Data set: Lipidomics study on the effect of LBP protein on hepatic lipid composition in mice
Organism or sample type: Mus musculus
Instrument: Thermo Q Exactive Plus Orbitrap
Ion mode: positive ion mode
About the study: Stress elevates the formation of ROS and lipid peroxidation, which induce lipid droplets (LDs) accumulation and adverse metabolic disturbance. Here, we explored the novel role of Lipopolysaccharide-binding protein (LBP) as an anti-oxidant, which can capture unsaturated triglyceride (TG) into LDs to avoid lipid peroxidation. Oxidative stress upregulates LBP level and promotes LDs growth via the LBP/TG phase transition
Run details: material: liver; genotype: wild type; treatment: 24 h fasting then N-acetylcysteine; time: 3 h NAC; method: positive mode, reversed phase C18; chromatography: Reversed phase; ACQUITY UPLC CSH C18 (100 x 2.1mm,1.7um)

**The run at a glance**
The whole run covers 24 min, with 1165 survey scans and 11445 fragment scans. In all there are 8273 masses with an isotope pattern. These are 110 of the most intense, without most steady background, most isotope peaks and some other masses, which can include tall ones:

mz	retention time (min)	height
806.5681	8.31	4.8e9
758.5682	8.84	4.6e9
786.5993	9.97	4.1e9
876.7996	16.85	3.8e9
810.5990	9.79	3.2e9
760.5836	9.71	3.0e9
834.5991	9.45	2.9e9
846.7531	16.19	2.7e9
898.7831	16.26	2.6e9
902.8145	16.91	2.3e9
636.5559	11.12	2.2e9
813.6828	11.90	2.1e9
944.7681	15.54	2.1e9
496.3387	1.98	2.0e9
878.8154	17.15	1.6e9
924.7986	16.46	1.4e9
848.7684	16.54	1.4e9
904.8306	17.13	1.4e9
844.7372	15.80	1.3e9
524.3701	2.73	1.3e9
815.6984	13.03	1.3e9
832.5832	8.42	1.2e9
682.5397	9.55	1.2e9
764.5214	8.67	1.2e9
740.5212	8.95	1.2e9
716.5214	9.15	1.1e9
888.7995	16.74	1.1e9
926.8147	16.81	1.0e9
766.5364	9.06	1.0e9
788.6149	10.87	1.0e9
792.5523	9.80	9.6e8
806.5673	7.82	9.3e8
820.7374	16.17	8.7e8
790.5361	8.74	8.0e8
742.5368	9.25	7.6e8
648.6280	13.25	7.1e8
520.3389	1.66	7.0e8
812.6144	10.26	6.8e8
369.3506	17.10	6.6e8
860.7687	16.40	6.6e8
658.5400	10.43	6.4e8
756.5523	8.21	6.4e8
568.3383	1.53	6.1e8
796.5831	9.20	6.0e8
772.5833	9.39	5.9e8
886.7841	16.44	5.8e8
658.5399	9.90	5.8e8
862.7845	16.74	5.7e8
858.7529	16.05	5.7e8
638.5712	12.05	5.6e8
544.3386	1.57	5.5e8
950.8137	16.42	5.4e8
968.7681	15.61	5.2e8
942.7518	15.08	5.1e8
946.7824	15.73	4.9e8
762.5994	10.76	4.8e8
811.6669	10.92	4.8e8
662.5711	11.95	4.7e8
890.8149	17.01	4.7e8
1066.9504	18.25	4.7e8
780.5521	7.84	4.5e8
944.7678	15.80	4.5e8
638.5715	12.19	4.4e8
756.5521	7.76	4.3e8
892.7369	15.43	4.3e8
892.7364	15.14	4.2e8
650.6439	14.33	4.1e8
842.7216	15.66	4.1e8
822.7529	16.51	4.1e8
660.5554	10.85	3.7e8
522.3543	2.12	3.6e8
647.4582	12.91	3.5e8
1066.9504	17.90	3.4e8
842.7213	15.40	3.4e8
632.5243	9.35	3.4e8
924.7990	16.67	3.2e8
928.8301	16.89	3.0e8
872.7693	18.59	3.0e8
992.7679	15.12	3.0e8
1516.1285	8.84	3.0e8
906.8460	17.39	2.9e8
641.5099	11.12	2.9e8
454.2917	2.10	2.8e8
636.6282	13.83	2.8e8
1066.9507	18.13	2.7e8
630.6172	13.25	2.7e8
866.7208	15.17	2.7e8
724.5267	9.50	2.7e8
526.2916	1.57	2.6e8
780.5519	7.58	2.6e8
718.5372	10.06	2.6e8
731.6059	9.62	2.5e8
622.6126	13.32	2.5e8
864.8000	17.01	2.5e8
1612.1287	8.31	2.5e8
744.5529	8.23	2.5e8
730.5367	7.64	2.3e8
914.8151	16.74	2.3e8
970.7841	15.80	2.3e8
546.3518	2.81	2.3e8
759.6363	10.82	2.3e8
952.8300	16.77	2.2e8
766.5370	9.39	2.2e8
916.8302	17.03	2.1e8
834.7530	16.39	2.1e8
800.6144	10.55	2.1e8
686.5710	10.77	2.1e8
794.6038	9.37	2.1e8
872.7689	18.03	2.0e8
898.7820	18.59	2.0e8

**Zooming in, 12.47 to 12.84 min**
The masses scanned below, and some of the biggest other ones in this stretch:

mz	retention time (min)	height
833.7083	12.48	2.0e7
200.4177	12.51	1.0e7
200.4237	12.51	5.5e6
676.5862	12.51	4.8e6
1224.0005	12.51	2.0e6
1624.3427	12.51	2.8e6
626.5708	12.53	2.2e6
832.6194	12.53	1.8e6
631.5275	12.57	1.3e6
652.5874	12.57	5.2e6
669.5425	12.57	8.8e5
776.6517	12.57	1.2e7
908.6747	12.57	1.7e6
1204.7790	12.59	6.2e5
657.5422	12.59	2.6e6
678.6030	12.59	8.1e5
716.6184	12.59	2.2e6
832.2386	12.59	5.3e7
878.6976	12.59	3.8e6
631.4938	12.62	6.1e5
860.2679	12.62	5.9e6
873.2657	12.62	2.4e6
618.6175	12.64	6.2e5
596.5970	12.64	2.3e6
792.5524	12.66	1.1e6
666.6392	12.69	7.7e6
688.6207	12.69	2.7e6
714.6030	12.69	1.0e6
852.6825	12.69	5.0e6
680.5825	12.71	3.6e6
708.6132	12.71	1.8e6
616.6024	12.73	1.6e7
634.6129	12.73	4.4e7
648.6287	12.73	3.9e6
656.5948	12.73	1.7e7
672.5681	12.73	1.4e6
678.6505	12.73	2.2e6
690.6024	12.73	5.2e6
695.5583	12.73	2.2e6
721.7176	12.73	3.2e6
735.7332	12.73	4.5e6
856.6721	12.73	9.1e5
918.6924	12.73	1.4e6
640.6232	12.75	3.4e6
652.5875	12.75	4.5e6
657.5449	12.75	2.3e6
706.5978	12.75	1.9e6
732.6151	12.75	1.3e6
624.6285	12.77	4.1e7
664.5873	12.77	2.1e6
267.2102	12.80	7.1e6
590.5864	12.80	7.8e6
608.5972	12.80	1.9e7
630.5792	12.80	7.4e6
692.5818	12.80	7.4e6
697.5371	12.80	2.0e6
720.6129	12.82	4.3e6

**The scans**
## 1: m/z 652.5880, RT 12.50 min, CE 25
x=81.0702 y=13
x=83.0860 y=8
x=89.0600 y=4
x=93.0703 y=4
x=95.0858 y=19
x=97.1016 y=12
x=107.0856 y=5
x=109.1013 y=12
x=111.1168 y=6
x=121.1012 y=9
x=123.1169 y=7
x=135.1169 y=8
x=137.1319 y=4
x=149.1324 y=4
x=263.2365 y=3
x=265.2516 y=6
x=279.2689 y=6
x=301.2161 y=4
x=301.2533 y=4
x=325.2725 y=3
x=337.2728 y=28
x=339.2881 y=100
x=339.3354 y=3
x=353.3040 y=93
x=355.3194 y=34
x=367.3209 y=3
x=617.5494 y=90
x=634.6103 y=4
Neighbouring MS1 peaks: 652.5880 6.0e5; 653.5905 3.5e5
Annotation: Fragment formulas: 617.5494 C40H73O4+, 109.1013 C8H13+, 95.0858 C7H11+, 81.0702 C6H9+. DG 37:2, C40H74O5, [M+NH4]+; diacylglycerol by its class-specific fragments. Only the total of carbons and double bonds is known.

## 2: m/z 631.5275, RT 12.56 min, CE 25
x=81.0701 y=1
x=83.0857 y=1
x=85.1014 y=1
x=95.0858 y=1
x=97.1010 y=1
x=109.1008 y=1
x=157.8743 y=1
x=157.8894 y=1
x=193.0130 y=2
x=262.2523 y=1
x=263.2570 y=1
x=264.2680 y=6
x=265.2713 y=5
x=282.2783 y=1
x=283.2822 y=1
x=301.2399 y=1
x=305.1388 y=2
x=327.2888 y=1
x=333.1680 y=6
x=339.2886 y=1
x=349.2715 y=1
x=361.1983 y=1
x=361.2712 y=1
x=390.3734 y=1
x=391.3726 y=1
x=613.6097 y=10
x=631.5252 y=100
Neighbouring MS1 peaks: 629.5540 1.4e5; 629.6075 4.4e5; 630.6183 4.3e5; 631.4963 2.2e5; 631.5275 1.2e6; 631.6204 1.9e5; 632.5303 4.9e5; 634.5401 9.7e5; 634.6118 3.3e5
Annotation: Tentative composition C38H72NaO5+. This ion alone may not settle the call.

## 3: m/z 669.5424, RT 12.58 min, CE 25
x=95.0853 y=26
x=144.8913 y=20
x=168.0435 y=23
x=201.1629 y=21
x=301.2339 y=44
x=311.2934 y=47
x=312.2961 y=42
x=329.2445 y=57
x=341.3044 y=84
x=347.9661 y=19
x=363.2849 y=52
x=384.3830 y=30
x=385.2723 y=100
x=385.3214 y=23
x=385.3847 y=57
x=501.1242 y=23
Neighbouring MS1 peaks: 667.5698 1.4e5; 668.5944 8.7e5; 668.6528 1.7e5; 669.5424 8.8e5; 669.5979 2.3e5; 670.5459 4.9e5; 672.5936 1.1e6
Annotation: Tentative composition C43H73O5+. This scan alone may not settle the call.

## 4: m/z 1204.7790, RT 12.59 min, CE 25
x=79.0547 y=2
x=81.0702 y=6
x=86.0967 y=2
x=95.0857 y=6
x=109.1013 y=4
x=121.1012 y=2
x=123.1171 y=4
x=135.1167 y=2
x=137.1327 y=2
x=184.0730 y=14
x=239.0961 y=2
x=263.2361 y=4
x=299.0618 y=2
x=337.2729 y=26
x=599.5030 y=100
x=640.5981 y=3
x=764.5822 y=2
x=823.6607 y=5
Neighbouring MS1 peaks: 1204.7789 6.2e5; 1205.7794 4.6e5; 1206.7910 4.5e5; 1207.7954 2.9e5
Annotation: Low-mass fragments fit 95.0857 C7H11+, 81.0702 C6H9+.

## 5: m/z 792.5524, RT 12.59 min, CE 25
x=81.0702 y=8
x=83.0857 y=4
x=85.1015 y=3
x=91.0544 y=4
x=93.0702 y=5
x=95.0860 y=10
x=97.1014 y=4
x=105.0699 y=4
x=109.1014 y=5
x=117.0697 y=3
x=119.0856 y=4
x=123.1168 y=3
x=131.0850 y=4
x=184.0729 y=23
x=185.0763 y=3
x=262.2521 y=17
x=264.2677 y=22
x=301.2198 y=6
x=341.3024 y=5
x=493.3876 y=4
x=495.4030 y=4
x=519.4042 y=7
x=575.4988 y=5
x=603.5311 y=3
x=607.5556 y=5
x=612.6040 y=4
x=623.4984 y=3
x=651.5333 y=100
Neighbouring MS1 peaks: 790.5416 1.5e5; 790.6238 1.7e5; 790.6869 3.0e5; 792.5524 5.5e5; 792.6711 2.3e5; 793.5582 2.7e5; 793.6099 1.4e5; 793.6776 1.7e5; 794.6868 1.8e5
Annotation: Assigned product ions: 519.4042 C32H55O5+, 184.0729 C5H15NO4P+, 109.1014 C8H13+, 95.0860 C7H11+, 93.0702 C7H9+, 81.0702 C6H9+. Composition C45H79NO8P+; not identified further.

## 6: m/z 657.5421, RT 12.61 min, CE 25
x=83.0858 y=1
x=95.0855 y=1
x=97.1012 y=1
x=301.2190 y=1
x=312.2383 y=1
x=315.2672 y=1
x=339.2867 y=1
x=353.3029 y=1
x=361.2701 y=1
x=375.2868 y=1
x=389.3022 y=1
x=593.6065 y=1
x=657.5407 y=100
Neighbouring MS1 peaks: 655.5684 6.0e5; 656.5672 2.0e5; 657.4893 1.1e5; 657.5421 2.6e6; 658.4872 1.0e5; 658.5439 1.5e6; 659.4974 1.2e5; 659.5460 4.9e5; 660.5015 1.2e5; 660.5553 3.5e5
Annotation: Comes out with scan 1, and the two masses fit one molecule, C40H74O5, as [M+NH4]+ there and [M+Na]+ here. That would make the ion C40H74NaO5+.

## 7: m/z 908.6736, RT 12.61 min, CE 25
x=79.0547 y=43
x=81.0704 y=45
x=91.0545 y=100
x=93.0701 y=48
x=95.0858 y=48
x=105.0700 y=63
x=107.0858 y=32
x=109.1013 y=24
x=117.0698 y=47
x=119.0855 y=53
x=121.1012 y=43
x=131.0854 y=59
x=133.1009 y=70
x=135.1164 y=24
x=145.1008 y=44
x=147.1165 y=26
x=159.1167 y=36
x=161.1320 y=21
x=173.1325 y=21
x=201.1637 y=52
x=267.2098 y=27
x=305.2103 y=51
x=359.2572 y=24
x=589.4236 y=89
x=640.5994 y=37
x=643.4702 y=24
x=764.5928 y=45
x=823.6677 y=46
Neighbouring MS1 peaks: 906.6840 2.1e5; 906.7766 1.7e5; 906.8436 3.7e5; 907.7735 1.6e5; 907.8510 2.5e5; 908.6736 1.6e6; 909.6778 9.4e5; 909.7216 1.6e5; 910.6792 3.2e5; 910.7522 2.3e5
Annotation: Peaks explained: 589.4236 C39H57O4+, 91.0545 C7H7+. Composition C59H90NO6+; not identified further.

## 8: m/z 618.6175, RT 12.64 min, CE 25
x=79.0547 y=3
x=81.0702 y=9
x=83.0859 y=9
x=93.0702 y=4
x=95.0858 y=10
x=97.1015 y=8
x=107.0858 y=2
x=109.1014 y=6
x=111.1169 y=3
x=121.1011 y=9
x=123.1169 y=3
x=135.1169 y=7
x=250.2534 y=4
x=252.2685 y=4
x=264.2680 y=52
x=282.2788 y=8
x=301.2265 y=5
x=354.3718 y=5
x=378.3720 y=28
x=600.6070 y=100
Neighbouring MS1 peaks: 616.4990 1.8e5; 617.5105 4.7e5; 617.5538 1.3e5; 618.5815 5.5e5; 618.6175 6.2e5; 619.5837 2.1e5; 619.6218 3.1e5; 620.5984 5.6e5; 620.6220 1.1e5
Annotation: Tentative composition C41H80NO2+. This spectrum alone may not be enough to confirm it.

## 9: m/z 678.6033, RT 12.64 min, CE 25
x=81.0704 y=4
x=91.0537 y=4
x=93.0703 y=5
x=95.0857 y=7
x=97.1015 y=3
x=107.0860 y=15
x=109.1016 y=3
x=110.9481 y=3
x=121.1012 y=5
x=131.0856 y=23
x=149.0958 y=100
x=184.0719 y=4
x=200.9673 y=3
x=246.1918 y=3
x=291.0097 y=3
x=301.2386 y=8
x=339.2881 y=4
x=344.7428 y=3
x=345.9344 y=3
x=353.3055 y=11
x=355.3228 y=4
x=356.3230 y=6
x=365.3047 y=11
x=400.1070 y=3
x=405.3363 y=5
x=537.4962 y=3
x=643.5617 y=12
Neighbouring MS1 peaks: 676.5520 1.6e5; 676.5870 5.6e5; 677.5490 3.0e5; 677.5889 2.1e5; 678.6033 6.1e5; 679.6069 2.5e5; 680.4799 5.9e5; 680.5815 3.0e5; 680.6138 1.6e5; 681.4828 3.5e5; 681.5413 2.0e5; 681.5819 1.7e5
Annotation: Assigned ions: 149.0958 C10H13O+, 131.0856 C10H11+, 107.0860 C8H11+. Tentative composition C42H80NO5+.

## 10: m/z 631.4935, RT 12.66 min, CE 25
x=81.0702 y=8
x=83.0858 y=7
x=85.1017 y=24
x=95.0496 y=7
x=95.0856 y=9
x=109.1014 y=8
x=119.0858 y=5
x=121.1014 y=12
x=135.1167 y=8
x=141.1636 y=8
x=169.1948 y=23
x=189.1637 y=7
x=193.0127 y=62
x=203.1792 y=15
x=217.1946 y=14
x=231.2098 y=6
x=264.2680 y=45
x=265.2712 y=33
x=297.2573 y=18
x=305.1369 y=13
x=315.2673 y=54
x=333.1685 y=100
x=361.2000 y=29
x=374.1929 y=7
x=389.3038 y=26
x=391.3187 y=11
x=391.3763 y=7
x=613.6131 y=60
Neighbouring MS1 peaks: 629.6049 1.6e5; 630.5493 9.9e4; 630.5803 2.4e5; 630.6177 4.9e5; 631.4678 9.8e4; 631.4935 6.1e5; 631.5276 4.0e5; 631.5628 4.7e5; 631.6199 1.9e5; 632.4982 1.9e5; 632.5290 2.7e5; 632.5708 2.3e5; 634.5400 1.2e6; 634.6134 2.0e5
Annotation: Peaks explained: 361.2000 C21H29O5+, 193.0127 C9H5O5+. Tentative composition C39H67O6+. The spectrum may be mixed.

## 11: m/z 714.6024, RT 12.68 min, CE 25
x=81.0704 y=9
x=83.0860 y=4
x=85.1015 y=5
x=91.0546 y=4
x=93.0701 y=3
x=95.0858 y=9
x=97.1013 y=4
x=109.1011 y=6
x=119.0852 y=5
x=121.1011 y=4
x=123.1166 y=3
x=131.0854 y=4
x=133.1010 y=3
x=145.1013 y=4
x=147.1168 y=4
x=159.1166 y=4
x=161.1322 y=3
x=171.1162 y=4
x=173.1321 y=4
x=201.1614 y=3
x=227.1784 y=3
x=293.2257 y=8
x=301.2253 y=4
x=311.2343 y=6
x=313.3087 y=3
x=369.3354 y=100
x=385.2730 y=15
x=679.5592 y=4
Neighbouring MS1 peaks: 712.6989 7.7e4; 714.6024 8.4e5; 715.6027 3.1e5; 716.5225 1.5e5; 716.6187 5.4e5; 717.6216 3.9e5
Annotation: Composition C45H80NO5+; not identified further.

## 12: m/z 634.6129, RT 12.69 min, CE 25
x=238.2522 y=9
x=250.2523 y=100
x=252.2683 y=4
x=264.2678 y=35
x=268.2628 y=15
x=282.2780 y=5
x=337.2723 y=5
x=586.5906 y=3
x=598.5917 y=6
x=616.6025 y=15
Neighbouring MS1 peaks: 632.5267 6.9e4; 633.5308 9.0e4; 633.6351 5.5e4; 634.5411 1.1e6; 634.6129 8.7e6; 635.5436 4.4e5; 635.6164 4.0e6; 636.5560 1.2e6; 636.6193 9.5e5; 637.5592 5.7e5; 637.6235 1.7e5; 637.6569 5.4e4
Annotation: Peaks explained: 616.6025 C41H78NO2+, 598.5917 C41H76NO+, 252.2683 C17H34N+. Cer 41:2;O2, C41H79NO3, [M+H]+; ceramide by its class-specific fragments.

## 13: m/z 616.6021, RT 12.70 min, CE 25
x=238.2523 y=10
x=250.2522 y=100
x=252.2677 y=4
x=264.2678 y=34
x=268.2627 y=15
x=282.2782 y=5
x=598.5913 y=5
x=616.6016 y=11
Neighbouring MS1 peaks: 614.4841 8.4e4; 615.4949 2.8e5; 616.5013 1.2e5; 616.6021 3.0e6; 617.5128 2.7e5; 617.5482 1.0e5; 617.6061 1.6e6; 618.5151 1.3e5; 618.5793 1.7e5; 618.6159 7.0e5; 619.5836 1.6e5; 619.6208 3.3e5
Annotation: Comes out with scan 12, and the two masses fit one molecule, C41H79NO3, as [M+H]+ there and [M+H-H2O]+ here. The ion is then C41H78NO2+.

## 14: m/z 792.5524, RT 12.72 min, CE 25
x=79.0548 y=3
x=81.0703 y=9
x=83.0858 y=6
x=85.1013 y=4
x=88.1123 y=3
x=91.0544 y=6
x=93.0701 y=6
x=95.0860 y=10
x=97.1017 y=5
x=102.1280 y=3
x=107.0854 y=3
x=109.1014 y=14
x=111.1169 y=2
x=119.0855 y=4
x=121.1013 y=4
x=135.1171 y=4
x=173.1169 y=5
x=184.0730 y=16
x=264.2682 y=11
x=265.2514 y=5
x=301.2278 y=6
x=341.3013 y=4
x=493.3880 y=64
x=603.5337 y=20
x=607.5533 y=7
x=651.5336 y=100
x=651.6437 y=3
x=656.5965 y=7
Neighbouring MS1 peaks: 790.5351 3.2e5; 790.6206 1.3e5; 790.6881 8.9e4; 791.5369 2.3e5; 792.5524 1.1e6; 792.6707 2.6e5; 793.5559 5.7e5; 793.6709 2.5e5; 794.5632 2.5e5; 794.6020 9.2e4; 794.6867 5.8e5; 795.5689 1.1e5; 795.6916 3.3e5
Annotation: Peaks explained: 603.5337 C39H71O4+, 493.3880 C30H53O5+, 184.0730 C5H15NO4P+. Composition C45H79NO8P+; not identified further. Class: Glycerophospholipids.

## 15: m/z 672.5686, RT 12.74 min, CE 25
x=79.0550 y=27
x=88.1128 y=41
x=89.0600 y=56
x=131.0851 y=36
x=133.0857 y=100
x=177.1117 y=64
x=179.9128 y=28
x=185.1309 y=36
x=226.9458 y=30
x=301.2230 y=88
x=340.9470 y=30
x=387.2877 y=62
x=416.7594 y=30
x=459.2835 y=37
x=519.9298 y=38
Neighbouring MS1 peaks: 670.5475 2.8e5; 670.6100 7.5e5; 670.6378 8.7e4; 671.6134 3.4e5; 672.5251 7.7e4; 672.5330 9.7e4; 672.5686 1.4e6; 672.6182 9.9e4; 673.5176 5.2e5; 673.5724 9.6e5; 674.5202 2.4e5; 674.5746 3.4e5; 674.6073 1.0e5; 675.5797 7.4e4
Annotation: Appears at about the same time as scan 12, and together they fit one molecule, C41H79NO3, as [M+H]+ there and [M+K]+ here. That would make the ion C41H79KNO3+.

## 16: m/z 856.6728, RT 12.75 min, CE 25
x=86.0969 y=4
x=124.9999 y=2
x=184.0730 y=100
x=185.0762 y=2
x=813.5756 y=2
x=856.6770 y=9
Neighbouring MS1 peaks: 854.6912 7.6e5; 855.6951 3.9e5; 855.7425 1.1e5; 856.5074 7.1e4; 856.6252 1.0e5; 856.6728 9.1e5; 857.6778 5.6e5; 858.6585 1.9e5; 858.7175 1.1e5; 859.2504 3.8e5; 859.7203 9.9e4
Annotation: Tentative composition C49H95NO8P+. Class: Glycerophospholipids.

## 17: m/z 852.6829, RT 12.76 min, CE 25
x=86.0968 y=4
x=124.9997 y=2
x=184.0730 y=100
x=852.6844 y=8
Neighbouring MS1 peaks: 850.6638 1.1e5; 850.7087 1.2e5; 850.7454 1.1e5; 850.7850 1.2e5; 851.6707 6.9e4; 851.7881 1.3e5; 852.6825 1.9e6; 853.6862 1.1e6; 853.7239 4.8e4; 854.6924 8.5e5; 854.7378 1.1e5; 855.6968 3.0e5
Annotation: Ion C50H95NO7P+, likely [M+H]+ of C50H94NO7P; structure open. Class: Glycerophospholipids.

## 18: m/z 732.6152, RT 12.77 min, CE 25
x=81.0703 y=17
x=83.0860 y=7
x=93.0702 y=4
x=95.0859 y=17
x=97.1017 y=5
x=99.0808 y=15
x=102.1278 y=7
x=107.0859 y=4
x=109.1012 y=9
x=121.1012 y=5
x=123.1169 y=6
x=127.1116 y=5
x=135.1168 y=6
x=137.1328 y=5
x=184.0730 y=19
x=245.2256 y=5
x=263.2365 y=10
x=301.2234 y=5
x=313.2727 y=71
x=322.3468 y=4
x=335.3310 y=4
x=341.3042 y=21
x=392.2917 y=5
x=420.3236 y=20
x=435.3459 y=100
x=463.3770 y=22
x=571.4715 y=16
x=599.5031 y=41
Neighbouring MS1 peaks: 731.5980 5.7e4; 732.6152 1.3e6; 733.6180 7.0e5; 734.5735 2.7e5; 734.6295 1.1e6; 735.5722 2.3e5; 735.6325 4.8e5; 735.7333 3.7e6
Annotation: Fragment formulas: 599.5031 C39H67O4+, 463.3770 C29H51O4+, 435.3459 C27H47O4+. [M+NH4]+ of TG 42:4, C45H78O6 (rule-based lipid annotation). Only the total of carbons and double bonds is known.

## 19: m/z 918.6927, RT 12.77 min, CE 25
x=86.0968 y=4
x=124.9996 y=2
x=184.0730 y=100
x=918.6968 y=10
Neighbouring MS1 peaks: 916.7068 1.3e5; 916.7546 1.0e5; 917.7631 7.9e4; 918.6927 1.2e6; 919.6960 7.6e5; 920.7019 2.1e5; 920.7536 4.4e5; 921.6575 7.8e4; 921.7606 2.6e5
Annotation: Fragment formulas: 184.0730 C5H15NO4P+, 86.0968 C5H12N+. Ion C54H97NO8P+, likely [M+H]+ of C54H96NO8P; structure open. Class: Glycerophospholipids.

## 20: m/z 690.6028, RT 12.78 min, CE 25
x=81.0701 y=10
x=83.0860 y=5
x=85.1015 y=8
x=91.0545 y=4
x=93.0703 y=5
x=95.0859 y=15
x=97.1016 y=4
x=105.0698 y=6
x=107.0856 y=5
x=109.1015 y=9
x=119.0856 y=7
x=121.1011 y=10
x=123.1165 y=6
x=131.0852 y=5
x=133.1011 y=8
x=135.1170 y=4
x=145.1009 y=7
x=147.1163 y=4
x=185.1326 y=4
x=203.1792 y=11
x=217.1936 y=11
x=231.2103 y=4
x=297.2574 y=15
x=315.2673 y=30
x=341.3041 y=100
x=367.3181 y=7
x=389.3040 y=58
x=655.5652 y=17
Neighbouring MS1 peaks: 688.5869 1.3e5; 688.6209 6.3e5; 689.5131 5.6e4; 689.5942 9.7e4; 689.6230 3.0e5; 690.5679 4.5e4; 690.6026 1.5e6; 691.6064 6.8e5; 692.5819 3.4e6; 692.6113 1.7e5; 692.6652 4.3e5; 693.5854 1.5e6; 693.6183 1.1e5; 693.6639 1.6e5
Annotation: Fragment formulas: 655.5652 C43H75O4+, 95.0859 C7H11+. Fragments are those of a diacylglycerol. Mass fits DG 18:0_22:4, C43H76O5, as [M+NH4]+.

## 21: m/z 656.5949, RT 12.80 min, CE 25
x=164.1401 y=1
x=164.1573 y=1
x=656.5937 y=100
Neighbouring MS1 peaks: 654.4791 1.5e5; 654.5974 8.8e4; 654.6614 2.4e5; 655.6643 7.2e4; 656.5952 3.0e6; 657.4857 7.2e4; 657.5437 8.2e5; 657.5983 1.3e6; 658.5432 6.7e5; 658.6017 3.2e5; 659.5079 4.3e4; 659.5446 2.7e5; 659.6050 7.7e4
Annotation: Elutes with scan 12, and together they fit one molecule, C41H79NO3, as [M+H]+ there and [M+Na]+ here. That would make the ion C41H79NNaO3+.

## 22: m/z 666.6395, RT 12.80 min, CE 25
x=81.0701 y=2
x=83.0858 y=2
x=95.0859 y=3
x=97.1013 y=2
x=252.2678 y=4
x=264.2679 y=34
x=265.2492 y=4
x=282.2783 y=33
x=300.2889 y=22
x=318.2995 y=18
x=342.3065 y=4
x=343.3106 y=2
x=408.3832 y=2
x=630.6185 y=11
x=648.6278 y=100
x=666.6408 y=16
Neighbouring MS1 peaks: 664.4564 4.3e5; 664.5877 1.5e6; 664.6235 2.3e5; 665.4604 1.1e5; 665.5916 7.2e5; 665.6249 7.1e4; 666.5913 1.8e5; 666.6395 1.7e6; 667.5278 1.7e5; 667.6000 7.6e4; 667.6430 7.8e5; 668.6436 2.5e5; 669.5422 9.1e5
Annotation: Peaks explained: 648.6278 C42H82NO3+, 630.6185 C42H80NO2+, 318.2995 C18H40NO3+. A weak lead: Cer 42:1;O3, C42H83NO4, [M+H]+.

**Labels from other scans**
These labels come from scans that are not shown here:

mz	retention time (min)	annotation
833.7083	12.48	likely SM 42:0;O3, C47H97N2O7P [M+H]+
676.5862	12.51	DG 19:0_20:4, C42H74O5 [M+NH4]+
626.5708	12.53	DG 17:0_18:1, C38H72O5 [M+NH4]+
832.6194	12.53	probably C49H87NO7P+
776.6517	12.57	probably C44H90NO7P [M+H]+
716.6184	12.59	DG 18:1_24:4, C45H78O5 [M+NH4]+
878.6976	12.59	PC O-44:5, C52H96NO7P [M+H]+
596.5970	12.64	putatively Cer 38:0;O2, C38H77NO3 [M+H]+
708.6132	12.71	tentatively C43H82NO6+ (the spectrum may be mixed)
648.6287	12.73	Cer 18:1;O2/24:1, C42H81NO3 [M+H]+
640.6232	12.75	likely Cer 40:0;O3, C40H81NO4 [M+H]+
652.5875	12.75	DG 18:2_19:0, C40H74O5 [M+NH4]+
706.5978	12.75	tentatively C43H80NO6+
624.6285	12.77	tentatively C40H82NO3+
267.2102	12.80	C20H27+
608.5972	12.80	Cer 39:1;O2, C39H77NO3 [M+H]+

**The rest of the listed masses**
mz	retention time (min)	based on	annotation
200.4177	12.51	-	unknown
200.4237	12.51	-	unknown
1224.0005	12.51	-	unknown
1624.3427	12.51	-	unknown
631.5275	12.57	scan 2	tentatively C38H72NaO5+
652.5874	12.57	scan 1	DG 37:2, C40H74O5 [M+NH4]+
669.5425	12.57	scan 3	tentatively C43H73O5+
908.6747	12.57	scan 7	C59H90NO6+
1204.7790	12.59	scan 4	unknown
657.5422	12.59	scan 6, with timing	probably [M+Na]+ of the molecule that gives 652.5874 (DG 37:2)
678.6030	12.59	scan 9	tentatively C42H80NO5+
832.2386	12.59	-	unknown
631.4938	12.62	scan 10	tentatively C39H67O6+ (the spectrum may be mixed)
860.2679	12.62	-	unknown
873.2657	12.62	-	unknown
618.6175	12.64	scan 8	tentatively C41H80NO2+
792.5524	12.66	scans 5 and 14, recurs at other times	probably C45H79NO8P+ (perhaps background, or a peak's tail)
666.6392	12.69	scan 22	tentatively Cer 42:1;O3, C42H83NO4 [M+H]+
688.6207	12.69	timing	probably [M+Na]+ of the molecule that gives 666.6392 (tentatively Cer 42:1;O3)
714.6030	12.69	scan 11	probably C45H80NO5+
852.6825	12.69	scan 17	probably C50H94NO7P [M+H]+
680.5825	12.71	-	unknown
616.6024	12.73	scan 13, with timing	probably [M+H-H2O]+ of the molecule that gives 634.6129 (Cer 41:2;O2)
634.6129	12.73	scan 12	Cer 41:2;O2, C41H79NO3 [M+H]+
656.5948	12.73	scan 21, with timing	probably [M+Na]+ of the molecule that gives 634.6129 (Cer 41:2;O2)
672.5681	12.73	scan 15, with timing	probably [M+K]+ of the molecule that gives 634.6129 (Cer 41:2;O2)
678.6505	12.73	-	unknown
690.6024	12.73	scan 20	DG 18:0_22:4, C43H76O5 [M+NH4]+
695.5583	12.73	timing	probably [M+Na]+ of the molecule that gives 690.6024 (DG 18:0_22:4)
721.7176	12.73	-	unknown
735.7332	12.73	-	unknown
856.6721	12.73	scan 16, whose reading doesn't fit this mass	unknown
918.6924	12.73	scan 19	probably C54H96NO8P [M+H]+
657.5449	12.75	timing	probably [M+Na]+ of the molecule that gives 652.5875 (DG 18:2_19:0)
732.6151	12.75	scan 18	TG 42:4, C45H78O6 [M+NH4]+
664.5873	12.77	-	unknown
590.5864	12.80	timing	probably [M+H-H2O]+ of the molecule that gives 608.5972 (Cer 39:1;O2)
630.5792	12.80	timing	probably [M+Na]+ of the molecule that gives 608.5972 (Cer 39:1;O2)
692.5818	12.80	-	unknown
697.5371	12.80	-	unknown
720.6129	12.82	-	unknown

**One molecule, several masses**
- At 12.57 min, 2 masses probably come from one molecule, DG 37:2 (C40H74O5): 652.5874 [M+NH4]+ and 657.5422 [M+Na]+.
- At 12.69 min, 2 masses probably come from one molecule, tentatively Cer 42:1;O3 (C42H83NO4): 666.6392 [M+H]+ and 688.6207 [M+Na]+.
- At 12.73 min, 4 masses probably come from one molecule, Cer 41:2;O2 (C41H79NO3): 634.6129 [M+H]+, 656.5948 [M+Na]+, 672.5681 [M+K]+ and 616.6024 [M+H-H2O]+.
- At 12.73 min, 2 masses probably come from one molecule, DG 18:0_22:4 (C43H76O5): 690.6024 [M+NH4]+ and 695.5583 [M+Na]+.
- At 12.75 min, 2 masses probably come from one molecule, DG 18:2_19:0 (C40H74O5): 652.5875 [M+NH4]+ and 657.5449 [M+Na]+.
- At 12.80 min, 3 masses probably come from one molecule, Cer 39:1;O2 (C39H77NO3): 608.5972 [M+H]+, 630.5792 [M+Na]+ and 590.5864 [M+H-H2O]+.